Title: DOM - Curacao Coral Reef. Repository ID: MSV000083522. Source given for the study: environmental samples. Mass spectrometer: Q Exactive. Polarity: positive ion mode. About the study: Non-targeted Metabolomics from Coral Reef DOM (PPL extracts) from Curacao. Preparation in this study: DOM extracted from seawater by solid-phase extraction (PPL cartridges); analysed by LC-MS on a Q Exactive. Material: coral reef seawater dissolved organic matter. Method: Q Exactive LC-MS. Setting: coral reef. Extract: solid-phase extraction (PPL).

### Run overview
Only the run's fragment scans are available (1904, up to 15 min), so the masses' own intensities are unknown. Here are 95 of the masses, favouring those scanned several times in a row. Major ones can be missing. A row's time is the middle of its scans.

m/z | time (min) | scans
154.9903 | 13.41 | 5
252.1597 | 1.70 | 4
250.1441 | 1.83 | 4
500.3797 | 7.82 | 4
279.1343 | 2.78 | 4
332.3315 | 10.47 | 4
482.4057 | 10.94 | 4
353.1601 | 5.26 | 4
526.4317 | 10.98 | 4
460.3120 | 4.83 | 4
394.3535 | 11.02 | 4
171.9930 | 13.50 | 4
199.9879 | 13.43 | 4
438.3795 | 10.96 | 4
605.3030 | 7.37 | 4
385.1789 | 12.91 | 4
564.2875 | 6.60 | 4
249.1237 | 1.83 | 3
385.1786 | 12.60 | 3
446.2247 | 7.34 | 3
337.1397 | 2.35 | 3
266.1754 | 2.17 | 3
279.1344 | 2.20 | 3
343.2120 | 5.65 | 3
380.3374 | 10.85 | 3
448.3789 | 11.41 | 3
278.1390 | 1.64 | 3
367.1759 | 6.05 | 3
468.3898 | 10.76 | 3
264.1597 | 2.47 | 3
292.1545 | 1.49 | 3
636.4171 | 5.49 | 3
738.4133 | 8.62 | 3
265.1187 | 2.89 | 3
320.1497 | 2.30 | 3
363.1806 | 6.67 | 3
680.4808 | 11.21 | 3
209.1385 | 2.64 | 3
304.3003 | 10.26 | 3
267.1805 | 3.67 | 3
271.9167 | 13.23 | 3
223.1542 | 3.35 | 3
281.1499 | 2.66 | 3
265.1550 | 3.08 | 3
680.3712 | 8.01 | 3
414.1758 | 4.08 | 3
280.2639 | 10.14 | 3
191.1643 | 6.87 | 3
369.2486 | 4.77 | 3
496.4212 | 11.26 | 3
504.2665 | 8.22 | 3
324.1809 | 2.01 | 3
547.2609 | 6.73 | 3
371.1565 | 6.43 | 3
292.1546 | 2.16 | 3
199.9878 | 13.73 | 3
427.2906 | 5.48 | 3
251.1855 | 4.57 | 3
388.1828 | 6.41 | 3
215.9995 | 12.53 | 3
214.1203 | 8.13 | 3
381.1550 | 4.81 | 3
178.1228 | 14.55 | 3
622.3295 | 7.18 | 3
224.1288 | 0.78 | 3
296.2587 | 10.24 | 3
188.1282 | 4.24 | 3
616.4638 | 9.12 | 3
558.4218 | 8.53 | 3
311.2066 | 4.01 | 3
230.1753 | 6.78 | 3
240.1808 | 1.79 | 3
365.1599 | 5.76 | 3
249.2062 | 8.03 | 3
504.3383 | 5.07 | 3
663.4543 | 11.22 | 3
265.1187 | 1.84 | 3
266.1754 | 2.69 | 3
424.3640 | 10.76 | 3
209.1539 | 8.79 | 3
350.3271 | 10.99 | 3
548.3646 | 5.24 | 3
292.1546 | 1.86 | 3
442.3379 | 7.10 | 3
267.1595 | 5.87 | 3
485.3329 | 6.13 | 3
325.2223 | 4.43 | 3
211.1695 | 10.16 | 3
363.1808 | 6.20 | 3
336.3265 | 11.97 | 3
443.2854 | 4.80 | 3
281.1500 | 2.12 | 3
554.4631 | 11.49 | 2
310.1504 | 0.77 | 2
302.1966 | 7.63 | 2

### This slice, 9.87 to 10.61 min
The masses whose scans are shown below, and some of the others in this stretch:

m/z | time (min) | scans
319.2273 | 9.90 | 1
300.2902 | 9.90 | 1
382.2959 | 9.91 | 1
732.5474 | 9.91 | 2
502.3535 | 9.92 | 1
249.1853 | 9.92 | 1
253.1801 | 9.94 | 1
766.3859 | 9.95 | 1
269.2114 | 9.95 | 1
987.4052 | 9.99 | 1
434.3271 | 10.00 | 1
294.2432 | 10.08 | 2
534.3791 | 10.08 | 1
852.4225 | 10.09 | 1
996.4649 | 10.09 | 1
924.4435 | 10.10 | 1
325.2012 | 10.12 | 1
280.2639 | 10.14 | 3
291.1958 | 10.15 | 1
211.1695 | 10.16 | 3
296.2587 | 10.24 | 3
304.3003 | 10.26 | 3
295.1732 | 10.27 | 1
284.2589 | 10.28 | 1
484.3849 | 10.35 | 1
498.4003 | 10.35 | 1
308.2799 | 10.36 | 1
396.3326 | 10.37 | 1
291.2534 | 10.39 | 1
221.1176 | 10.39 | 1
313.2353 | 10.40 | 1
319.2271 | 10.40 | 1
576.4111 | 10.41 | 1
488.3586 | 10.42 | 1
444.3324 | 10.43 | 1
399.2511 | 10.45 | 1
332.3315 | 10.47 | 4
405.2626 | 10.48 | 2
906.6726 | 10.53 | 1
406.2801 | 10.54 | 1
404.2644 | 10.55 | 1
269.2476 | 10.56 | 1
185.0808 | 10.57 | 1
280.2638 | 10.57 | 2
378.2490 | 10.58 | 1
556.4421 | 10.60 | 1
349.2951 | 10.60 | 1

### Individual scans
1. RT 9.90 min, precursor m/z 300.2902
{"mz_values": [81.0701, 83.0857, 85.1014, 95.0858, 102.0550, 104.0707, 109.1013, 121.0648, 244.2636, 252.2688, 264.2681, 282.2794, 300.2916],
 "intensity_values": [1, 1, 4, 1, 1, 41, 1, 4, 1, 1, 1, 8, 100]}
C18H38NO2+; most likely C18H37NO2 as [M+H]+. No structure assigned. Estimated probability 0.74.
Annotated peaks:
- 300.2916 C18H38NO2+ (precursor)
- 282.2794 C18H36NO+ (H2O lost)
- 104.0707 C4H10NO2+ (C14H28 lost)
- 85.1014 C6H13+

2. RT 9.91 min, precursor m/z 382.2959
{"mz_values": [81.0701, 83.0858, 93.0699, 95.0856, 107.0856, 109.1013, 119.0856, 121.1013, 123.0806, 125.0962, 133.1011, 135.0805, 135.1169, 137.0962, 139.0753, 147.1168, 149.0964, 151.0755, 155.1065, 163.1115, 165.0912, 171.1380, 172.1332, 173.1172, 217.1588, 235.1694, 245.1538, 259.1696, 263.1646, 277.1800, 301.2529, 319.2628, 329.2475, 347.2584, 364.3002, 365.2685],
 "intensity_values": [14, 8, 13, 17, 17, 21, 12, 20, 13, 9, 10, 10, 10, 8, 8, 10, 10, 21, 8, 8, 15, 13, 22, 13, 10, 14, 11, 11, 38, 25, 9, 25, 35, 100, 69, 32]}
The ion is C22H40NO4+. Estimated probability 1.00.
Annotated peaks:
- 365.2685 C22H37O4+ (NH3 lost)
- 347.2584 C22H35O3+ (H2O + NH3 lost)
- 329.2475 C22H33O2+ (2 H2O + NH3 lost)
- 319.2628 C21H35O2+ (CH5NO2 lost)
- 301.2529 C21H33O+
- 235.1694 C15H23O2+ (C7H17NO2 lost)
- 173.1172 C9H17O3+
- 172.1332 C9H18NO2+
- 171.1380 C10H19O2+
- 165.0912 C10H13O2+
- 163.1115 C11H15O+
- 155.1065 C9H15O2+
- 151.0755 C9H11O2+
- 149.0964 C10H13O+
- 147.1168 C11H15+
- 139.0753 C8H11O2+
- 137.0962 C9H13O+
- 135.1169 C10H15+
- 135.0805 C9H11O+
- 133.1011 C10H13+
- 125.0962 C8H13O+
- 123.0806 C8H11O+
- 121.1013 C9H13+
- 119.0856 C9H11+
- 109.1013 C8H13+
- 107.0856 C8H11+
- 95.0856 C7H11+
- 93.0699 C7H9+
- 83.0858 C6H11+
- 81.0701 C6H9+

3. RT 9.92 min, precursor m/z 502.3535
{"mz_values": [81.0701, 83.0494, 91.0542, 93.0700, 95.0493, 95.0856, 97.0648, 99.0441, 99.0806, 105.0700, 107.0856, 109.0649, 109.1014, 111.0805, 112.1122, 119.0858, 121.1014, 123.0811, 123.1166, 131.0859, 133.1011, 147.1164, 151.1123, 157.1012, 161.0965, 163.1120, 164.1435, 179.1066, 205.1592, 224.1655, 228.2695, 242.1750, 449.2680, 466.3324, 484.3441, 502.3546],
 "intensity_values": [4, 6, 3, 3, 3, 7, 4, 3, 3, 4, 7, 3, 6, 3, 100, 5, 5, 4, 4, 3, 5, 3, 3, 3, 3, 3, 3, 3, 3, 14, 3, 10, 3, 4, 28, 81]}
C30H48NO5+; most likely C30H47NO5 as [M+H]+. No structure assigned. Estimated probability 0.83.
Annotated peaks:
- 502.3546 C30H48NO5+ (precursor)
- 466.3324 C30H44NO3+ (2 H2O lost)
- 242.1750 C13H24NO3+
- 224.1655 C13H22NO2+
- 133.1011 C10H13+
- 121.1014 C9H13+
- 119.0858 C9H11+
- 112.1122 C7H14N+
- 109.1014 C8H13+
- 107.0856 C8H11+
- 97.0648 C6H9O+
- 95.0856 C7H11+
- 83.0494 C5H7O+
- 81.0701 C6H9+

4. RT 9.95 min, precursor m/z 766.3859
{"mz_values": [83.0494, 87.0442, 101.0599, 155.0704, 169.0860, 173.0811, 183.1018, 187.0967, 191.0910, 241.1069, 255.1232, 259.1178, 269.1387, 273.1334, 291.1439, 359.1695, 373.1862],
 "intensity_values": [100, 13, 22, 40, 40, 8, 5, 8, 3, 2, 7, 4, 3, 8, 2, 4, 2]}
Best ion formula, uncertain: C35H60NO17+. Estimated probability 0.51.
Annotated peaks:
- 273.1334 C13H21O6+
- 259.1178 C12H19O6+
- 255.1232 C13H19O5+
- 187.0967 C9H15O4+
- 183.1018 C10H15O3+
- 173.0811 C8H13O4+
- 169.0860 C9H13O3+
- 155.0704 C8H11O3+
- 101.0599 C5H9O2+
- 87.0442 C4H7O2+
- 83.0494 C5H7O+

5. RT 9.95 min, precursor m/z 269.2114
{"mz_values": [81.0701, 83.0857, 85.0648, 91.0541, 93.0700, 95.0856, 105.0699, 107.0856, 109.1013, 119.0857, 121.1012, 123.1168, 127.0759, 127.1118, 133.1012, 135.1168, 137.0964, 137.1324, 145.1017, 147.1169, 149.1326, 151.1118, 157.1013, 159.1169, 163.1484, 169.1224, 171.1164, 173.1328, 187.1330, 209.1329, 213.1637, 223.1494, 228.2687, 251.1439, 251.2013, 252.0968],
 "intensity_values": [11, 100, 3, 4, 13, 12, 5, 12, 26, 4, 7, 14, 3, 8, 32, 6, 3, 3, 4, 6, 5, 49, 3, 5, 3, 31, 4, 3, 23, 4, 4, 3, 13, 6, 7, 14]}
The ion is C16H29O3+. Estimated probability 0.99.
Annotated peaks:
- 251.2013 C16H27O2+ (H2O lost)
- 187.1330 C10H19O3+ (C6H10 lost)
- 169.1224 C10H17O2+ (C6H12O lost)
- 151.1118 C10H15O+ (C6H14O2 lost)
- 149.1326 C11H17+ (C5H12O3 lost)
- 147.1169 C11H15+
- 145.1017 C11H13+
- 135.1168 C10H15+ (C6H14O3 lost)
- 133.1012 C10H13+
- 127.1118 C8H15O+ (C8H14O2 lost)
- 123.1168 C9H15+ (C7H14O3 lost)
- 121.1012 C9H13+ (C7H16O3 lost)
- 119.0857 C9H11+
- 109.1013 C8H13+ (C8H16O3 lost)
- 107.0856 C8H11+ (C8H18O3 lost)
- 105.0699 C8H9+
- 95.0856 C7H11+ (C9H18O3 lost)
- 93.0700 C7H9+ (C9H20O3 lost)
- 91.0541 C7H7+
- 83.0857 C6H11+ (C10H18O3 lost)
- 81.0701 C6H9+ (C10H20O3 lost)

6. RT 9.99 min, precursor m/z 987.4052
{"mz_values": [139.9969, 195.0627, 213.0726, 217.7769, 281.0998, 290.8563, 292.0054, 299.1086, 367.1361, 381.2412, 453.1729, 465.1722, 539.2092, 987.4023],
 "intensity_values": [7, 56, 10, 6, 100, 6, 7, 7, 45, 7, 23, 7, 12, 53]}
C44H68NaO23+; most likely C44H68O23 as [M+Na]+. No structure assigned. Estimated probability 0.92. Likely class: Carboxylic acids and derivatives.
Ranked candidates for C44H68O23 [M+Na]+:
- CC(O)CC(=O)OC(C)CC(=O)OC(C)CC(=O)OC(C)CC(=O)OC(C)CC(=O)OC(C)CC(=O)OC(C)CC(=O)OC(C)CC(=O)OC(C)CC(=O)OC(C)CC(=O)OC(C)CC(=O)O (in silico) 0.22
- other 0.78
Annotated peaks:
- 987.4023 C44H68NaO23+ (precursor)
- 465.1722 C21H30NaO10+
- 453.1729 C20H30NaO10+
- 381.2412 C23H34NaO3+
- 367.1361 C16H24NaO8+
- 281.0998 C12H18NaO6+
- 213.0726 C8H14NaO5+
- 195.0627 C8H12NaO4+

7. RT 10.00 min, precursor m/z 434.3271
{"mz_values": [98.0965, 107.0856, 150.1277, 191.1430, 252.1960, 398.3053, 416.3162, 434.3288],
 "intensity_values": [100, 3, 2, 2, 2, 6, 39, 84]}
The ion is C26H44NO4+. Estimated probability 1.00. Likely class: Steroids and steroid derivatives.
Annotated peaks:
- 434.3288 C26H44NO4+ (precursor)
- 416.3162 C26H42NO3+ (H2O lost)
- 398.3053 C26H40NO2+ (2 H2O lost)
- 98.0965 C6H12N+

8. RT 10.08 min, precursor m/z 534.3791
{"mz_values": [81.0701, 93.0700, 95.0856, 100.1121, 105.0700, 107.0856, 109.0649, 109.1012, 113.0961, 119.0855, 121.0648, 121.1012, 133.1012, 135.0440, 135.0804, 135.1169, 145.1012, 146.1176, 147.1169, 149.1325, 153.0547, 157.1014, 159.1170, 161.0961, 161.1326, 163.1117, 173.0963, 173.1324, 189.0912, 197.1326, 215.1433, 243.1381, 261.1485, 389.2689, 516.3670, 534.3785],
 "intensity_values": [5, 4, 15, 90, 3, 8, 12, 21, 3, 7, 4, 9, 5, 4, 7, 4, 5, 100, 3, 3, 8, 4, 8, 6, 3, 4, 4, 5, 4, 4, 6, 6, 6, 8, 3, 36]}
The ion is C31H52NO6+. Estimated probability 0.94.
Annotated peaks:
- 534.3785 C31H52NO6+ (precursor)
- 389.2689 C24H37O4+ (C7H15NO2 lost)
- 261.1485 C16H21O3+
- 243.1381 C16H19O2+
- 215.1433 C15H19O+
- 173.1324 C13H17+
- 163.1117 C11H15O+
- 161.0961 C11H13O+
- 159.1170 C12H15+
- 157.1014 C12H13+
- 153.0547 C8H9O3+
- 146.1176 C7H16NO2+
- 145.1012 C11H13+
- 135.0804 C9H11O+
- 135.0440 C8H7O2+
- 133.1012 C10H13+
- 121.1012 C9H13+
- 121.0648 C8H9O+
- 119.0855 C9H11+
- 109.1012 C8H13+
- 109.0649 C7H9O+
- 107.0856 C8H11+
- 100.1121 C6H14N+
- 95.0856 C7H11+
- 93.0700 C7H9+
- 81.0701 C6H9+

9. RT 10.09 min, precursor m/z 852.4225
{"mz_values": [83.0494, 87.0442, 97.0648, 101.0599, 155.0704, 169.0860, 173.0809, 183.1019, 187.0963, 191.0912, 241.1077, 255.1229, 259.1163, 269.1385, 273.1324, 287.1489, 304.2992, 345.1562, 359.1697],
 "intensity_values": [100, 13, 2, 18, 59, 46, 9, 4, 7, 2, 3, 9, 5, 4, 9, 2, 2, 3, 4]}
Fragments with one fitting formula: 173.0809 C8H13O4+, 169.0860 C9H13O3+, 155.0704 C8H11O3+, 101.0599 C5H9O2+, 87.0442 C4H7O2+, 83.0494 C5H7O+. Formula: undetermined. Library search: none.

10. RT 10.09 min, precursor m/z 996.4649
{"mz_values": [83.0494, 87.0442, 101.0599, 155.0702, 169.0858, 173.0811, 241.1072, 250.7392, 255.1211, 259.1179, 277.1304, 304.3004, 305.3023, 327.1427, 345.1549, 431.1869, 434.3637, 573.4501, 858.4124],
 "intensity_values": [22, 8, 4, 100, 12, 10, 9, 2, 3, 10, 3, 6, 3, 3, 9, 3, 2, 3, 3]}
Fragments with one fitting formula: 173.0811 C8H13O4+, 155.0702 C8H11O3+, 87.0442 C4H7O2+, 83.0494 C5H7O+. Formula: undetermined. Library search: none.

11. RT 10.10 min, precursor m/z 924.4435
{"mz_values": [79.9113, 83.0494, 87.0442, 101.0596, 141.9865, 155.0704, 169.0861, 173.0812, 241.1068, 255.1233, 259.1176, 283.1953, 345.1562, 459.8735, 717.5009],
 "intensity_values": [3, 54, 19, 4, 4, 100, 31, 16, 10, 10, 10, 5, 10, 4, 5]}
Best ion formula, uncertain: C42H70NO21+. Estimated probability 0.68.
Annotated peaks:
- 259.1176 C12H19O6+
- 255.1233 C13H19O5+
- 241.1068 C12H17O5+
- 173.0812 C8H13O4+
- 169.0861 C9H13O3+
- 155.0704 C8H11O3+
- 87.0442 C4H7O2+
- 83.0494 C5H7O+

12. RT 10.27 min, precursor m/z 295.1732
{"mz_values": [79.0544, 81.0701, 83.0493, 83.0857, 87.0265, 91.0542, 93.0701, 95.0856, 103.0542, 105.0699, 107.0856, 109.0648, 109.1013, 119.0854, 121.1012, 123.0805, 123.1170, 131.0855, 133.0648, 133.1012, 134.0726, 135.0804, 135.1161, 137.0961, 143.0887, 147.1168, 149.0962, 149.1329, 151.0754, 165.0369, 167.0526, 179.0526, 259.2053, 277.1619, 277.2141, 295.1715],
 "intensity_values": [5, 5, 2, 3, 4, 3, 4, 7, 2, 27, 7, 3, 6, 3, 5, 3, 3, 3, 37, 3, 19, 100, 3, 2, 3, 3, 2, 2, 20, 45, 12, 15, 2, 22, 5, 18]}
Best ion formula, uncertain: C17H27O2S+. Estimated probability 0.79.
Annotated peaks:
- 295.1715 C17H27O2S+ (precursor)
- 277.1619 C17H25OS+ (H2O lost)
- 179.0526 C10H11OS+ (C7H16O lost)
- 167.0526 C9H11OS+ (C8H16O lost)
- 165.0369 C9H9OS+ (C8H18O lost)
- 151.0754 C9H11O2+ (C8H16S lost)
- 135.0804 C9H11O+ (C8H16OS lost)
- 134.0726 C9H10O+•
- 133.0648 C9H9O+ (C8H18OS lost)
- 121.1012 C9H13+ (C8H14O2S lost)
- 109.1013 C8H13+ (C9H14O2S lost)
- 107.0856 C8H11+ (C9H16O2S lost)
- 105.0699 C8H9+ (C9H18O2S lost)
- 95.0856 C7H11+
- 81.0701 C6H9+
- 79.0544 C6H7+

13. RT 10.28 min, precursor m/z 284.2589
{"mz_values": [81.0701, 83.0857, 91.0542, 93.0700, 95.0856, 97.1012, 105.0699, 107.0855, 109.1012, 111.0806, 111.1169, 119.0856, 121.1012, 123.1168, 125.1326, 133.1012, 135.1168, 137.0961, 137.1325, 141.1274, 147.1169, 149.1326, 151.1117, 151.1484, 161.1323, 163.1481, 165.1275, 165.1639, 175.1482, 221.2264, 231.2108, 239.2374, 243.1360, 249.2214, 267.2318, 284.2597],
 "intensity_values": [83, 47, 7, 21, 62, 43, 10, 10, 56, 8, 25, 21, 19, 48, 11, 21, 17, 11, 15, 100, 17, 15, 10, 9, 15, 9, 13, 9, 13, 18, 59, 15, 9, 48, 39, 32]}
The ion is C17H34NO2+. Estimated probability 1.00.
Annotated peaks:
- 284.2597 C17H34NO2+ (precursor)
- 267.2318 C17H31O2+ (NH3 lost)
- 249.2214 C17H29O+ (H2O + NH3 lost)
- 239.2374 C16H31O+ (CH3NO lost)
- 231.2108 C17H27+ (2 H2O + NH3 lost)
- 221.2264 C16H29+ (CH5NO2 lost)
- 165.1639 C12H21+ (C5H13NO2 lost)
- 151.1484 C11H19+ (C6H15NO2 lost)
- 151.1117 C10H15O+
- 149.1326 C11H17+
- 147.1169 C11H15+
- 141.1274 C9H17O+ (C8H17NO lost)
- 137.1325 C10H17+ (C7H17NO2 lost)
- 137.0961 C9H13O+
- 135.1168 C10H15+
- 133.1012 C10H13+
- 125.1326 C9H17+ (C8H17NO2 lost)
- 123.1168 C9H15+ (C8H19NO2 lost)
- 121.1012 C9H13+
- 119.0856 C9H11+
- 111.1169 C8H15+ (C9H19NO2 lost)
- 111.0806 C7H11O+ (C10H23NO lost)
- 109.1012 C8H13+ (C9H21NO2 lost)
- 107.0855 C8H11+
- 105.0699 C8H9+
- 97.1012 C7H13+ (C10H21NO2 lost)
- 95.0856 C7H11+ (C10H23NO2 lost)
- 93.0700 C7H9+
- 91.0542 C7H7+
- 83.0857 C6H11+
- 81.0701 C6H9+

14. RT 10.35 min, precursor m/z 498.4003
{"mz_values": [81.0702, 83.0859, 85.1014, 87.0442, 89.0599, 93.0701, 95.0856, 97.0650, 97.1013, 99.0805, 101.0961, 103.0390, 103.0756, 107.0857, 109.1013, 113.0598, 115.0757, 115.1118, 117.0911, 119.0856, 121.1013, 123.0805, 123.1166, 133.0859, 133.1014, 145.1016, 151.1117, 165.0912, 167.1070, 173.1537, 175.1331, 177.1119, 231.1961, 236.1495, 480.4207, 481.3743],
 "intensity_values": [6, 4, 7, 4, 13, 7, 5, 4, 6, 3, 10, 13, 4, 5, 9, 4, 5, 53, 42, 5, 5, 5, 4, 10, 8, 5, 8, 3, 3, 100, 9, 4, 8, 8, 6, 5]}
C25H56NO8+; most likely C25H52O8 as [M+NH4]+. No structure assigned. Estimated probability 0.94.
Ranked candidates for C25H52O8 [M+NH4]+:
- CCCCOCC(C)OCC(C)OCC(C)OCC(C)OCC(C)OCC(C)OCC(C)O 0.30
- CC(C)COC(C)COC(C)COC(C)COC(C)COC(C)COC(C)COC(C)CO 0.05
- CCCCOC(C)COC(C)COC(C)COC(C)COC(C)COC(C)COC(C)CO 0.04
- other 0.61
Annotated peaks:
- 481.3743 C25H53O8+ (NH3 lost)
- 236.1495 C10H22NO5+
- 231.1961 C13H27O3+
- 175.1331 C9H19O3+
- 173.1537 C10H21O2+
- 151.1117 C10H15O+
- 145.1016 C11H13+
- 133.1014 C10H13+
- 133.0859 C6H13O3+
- 123.0805 C8H11O+
- 121.1013 C9H13+
- 119.0856 C9H11+
- 117.0911 C6H13O2+
- 115.1118 C7H15O+
- 115.0757 C6H11O2+
- 109.1013 C8H13+
- 107.0857 C8H11+
- 103.0756 C5H11O2+
- 103.0390 C4H7O3+
- 101.0961 C6H13O+
- 97.1013 C7H13+
- 95.0856 C7H11+
- 93.0701 C7H9+
- 89.0599 C4H9O2+
- 85.1014 C6H13+
- 81.0702 C6H9+

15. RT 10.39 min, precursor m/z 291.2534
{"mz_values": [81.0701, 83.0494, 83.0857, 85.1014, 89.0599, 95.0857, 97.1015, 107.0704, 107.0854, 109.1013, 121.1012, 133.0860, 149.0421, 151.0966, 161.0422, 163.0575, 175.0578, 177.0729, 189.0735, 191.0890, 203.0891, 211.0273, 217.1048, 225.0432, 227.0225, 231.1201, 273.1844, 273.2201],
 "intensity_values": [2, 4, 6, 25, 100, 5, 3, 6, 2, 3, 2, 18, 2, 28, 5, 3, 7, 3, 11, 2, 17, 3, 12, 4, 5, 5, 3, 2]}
Tentatively 2-[2-(2-decoxyethoxy)ethoxy]ethanol, CCCCCCCCCCOCCOCCOCCO or a related isomer (C16H34O4, [M+H]+). Estimated probability 0.54. Likely class: Organooxygen compounds.
Annotated peaks:
- 151.0966 C6H15O4+ (C10H20 lost)
- 107.0704 C4H11O3+ (C12H24O lost)
- 95.0857 C7H11+
- 85.1014 C6H13+
- 83.0857 C6H11+
- 83.0494 C5H7O+

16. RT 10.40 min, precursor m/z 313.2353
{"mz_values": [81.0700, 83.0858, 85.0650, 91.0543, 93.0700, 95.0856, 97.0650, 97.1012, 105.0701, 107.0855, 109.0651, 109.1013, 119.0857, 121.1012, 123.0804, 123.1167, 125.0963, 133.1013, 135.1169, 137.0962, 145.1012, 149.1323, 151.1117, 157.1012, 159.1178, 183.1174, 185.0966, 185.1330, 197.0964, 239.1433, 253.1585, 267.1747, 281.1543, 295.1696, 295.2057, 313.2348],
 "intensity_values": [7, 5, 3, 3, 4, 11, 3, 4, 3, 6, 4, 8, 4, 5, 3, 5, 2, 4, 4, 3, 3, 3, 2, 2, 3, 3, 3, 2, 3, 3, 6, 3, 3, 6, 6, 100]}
Elutes with scan 15, and together they fit one molecule, C16H34O4, as [M+H]+ there and [M+Na]+ here. The ion is then C16H34NaO4+.
Annotated peaks:
- 313.2348 C16H34NaO4+ (precursor)
- 151.1117 C10H15O+
- 149.1323 C11H17+
- 137.0962 C9H13O+
- 135.1169 C10H15+
- 133.1013 C10H13+
- 125.0963 C8H13O+
- 123.1167 C9H15+
- 123.0804 C8H11O+
- 121.1012 C9H13+
- 119.0857 C9H11+
- 109.1013 C8H13+
- 109.0651 C7H9O+
- 107.0855 C8H11+
- 105.0701 C8H9+
- 97.1012 C7H13+
- 97.0650 C6H9O+
- 95.0856 C7H11+
- 93.0700 C7H9+
- 91.0543 C7H7+
- 85.0650 C5H9O+
- 83.0858 C6H11+
- 81.0700 C6H9+

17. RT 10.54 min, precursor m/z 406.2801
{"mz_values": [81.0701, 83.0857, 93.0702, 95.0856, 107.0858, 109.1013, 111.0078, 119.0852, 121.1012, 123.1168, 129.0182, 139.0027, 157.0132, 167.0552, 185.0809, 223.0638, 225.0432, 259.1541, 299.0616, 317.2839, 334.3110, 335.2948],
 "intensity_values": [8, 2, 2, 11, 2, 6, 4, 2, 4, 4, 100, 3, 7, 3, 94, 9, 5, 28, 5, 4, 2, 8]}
C20H40NO7+; most likely C20H36O7 as [M+NH4]+. No structure assigned. Estimated probability 0.96. Likely class: Carboxylic acids and derivatives.
Ranked candidates for C20H36O7 [M+NH4]+:
- CCCCCCOC(=O)C(O)(CC(=O)OCCCC)CC(=O)OCCCC 0.28
- CCCCCCOC(=O)CC(O)(CC(=O)OCCCC)C(=O)OCCCC (in silico) 0.15
- tributyl 2-ethoxypropane-1,2,3-tricarboxylate, CCCCOC(=O)CC(CC(=O)OCCCC)(OCC)C(=O)OCCCC 0.04
- other 0.53
Annotated peaks:
- 259.1541 C13H23O5+ (C7H17NO2 lost)
- 185.0809 C9H13O4+
- 157.0132 C6H5O5+
- 129.0182 C5H5O4+
- 121.1012 C9H13+
- 109.1013 C8H13+
- 95.0856 C7H11+
- 81.0701 C6H9+

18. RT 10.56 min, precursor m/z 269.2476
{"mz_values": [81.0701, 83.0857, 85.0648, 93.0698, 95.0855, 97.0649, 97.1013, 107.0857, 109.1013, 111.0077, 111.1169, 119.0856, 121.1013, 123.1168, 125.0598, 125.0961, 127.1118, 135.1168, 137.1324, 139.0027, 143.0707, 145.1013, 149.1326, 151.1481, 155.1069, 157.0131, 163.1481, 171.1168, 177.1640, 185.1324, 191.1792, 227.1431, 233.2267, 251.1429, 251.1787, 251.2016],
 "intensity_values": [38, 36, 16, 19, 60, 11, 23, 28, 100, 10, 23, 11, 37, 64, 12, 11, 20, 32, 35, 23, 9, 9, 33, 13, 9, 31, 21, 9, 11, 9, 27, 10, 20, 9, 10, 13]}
C17H33O2+; most likely C17H32O2 as [M+H]+. No structure assigned. Estimated probability 0.81.
Annotated peaks:
- 233.2267 C17H29+ (2 H2O lost)
- 191.1792 C14H23+
- 155.1069 C9H15O2+ (C8H18 lost)
- 151.1481 C11H19+ (C6H14O2 lost)
- 137.1324 C10H17+ (C7H16O2 lost)
- 135.1168 C10H15+
- 127.1118 C8H15O+ (C9H18O lost)
- 125.0961 C8H13O+ (C9H20O lost)
- 123.1168 C9H15+ (C8H18O2 lost)
- 121.1013 C9H13+
- 119.0856 C9H11+
- 111.1169 C8H15+ (C9H18O2 lost)
- 109.1013 C8H13+ (C9H20O2 lost)
- 107.0857 C8H11+
- 97.1013 C7H13+ (C10H20O2 lost)
- 97.0649 C6H9O+ (C11H24O lost)
- 95.0855 C7H11+ (C10H22O2 lost)
- 93.0698 C7H9+
- 85.0648 C5H9O+ (C12H24O lost)
- 83.0857 C6H11+ (C11H22O2 lost)
- 81.0701 C6H9+ (C11H24O2 lost)

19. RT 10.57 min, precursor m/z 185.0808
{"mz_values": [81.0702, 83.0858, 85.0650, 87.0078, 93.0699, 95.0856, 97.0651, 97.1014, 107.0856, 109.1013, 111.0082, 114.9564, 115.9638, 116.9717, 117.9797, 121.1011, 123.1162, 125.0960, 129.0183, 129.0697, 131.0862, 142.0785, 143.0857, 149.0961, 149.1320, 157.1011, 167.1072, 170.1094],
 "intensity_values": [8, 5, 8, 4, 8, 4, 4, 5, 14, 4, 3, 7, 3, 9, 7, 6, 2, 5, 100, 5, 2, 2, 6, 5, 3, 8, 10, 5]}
The ion is C9H13O4+. Possibly formed in the source. Estimated probability 0.99.
Annotated peaks:
- 129.0183 C5H5O4+ (C4H8 lost)
- 107.0856 C8H11+ (CH2O4 lost)
- 97.1014 C7H13+ (C2O4 lost)
- 93.0699 C7H9+ (C2H4O4 lost)
- 87.0078 C3H3O3+ (C6H10O lost)
- 85.0650 C5H9O+ (C4H4O3 lost)
- 83.0858 C6H11+ (C3H2O4 lost)
- 81.0702 C6H9+ (C3H4O4 lost)

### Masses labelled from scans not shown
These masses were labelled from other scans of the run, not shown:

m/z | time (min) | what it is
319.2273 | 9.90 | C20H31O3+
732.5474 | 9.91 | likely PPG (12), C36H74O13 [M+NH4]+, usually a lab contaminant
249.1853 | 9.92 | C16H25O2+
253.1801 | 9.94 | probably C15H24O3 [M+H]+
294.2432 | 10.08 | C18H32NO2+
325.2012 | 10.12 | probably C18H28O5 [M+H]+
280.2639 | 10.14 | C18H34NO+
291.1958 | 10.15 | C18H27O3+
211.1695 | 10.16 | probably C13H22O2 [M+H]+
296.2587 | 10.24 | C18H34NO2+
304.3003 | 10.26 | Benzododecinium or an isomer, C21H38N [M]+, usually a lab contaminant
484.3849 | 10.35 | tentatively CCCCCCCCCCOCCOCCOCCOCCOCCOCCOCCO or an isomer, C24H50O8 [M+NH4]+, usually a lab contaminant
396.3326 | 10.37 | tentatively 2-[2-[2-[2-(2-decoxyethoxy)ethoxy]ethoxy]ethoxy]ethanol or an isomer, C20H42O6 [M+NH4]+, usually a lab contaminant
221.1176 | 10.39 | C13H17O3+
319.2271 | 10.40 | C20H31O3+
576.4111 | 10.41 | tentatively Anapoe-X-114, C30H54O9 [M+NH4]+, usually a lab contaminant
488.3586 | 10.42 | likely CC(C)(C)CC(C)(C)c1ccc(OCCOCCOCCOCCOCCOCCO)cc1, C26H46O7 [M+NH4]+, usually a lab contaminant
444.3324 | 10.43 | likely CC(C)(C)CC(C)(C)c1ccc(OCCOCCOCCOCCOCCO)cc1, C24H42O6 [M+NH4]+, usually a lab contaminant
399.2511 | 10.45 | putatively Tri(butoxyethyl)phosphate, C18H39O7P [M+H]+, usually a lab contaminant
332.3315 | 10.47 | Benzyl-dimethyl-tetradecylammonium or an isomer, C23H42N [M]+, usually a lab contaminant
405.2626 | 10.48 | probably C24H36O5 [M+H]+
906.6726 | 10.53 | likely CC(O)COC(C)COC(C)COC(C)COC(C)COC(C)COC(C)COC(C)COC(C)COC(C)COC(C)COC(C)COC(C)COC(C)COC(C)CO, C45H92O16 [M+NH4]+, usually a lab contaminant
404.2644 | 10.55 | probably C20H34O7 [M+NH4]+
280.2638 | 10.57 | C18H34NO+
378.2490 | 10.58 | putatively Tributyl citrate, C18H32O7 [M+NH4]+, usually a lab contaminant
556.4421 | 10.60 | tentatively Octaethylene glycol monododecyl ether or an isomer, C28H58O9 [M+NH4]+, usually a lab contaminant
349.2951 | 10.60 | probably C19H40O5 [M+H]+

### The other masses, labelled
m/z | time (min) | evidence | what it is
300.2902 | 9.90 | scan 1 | probably C18H37NO2 [M+H]+
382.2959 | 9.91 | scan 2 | C22H40NO4+
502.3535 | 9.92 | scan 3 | probably C30H47NO5 [M+H]+
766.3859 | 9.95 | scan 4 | tentatively C35H60NO17+
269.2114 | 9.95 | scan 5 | C16H29O3+
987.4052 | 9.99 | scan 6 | probably C44H68O23 [M+Na]+
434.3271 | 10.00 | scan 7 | C26H44NO4+
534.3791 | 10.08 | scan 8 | C31H52NO6+
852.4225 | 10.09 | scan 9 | unlabelled
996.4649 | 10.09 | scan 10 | unlabelled
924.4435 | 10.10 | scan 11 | tentatively C42H70NO21+
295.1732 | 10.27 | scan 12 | tentatively C17H27O2S+
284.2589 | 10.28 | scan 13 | C17H34NO2+
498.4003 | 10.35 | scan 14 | probably C25H52O8 [M+NH4]+, in a PEG-type series, so probably a contaminant
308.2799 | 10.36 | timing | probably [M+NH4]+ of the molecule that gives 291.2534 (tentatively 2-[2-(2-decoxyethoxy)ethoxy]ethanol or an isomer), usually a lab contaminant
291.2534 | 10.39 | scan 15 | tentatively 2-[2-(2-decoxyethoxy)ethoxy]ethanol or an isomer, C16H34O4 [M+H]+, usually a lab contaminant
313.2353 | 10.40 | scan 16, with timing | probably [M+Na]+ of the molecule that gives 291.2534 (tentatively 2-[2-(2-decoxyethoxy)ethoxy]ethanol or an isomer), usually a lab contaminant
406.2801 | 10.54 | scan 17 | probably C20H36O7 [M+NH4]+
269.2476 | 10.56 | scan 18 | probably C17H32O2 [M+H]+
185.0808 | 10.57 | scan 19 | C9H13O4+

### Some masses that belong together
- At 10.39 min, 3 masses probably come from one molecule, tentatively 2-[2-(2-decoxyethoxy)ethoxy]ethanol or an isomer (C16H34O4), usually a lab contaminant: 291.2534 [M+H]+, 313.2353 [M+Na]+ and 308.2799 [M+NH4]+.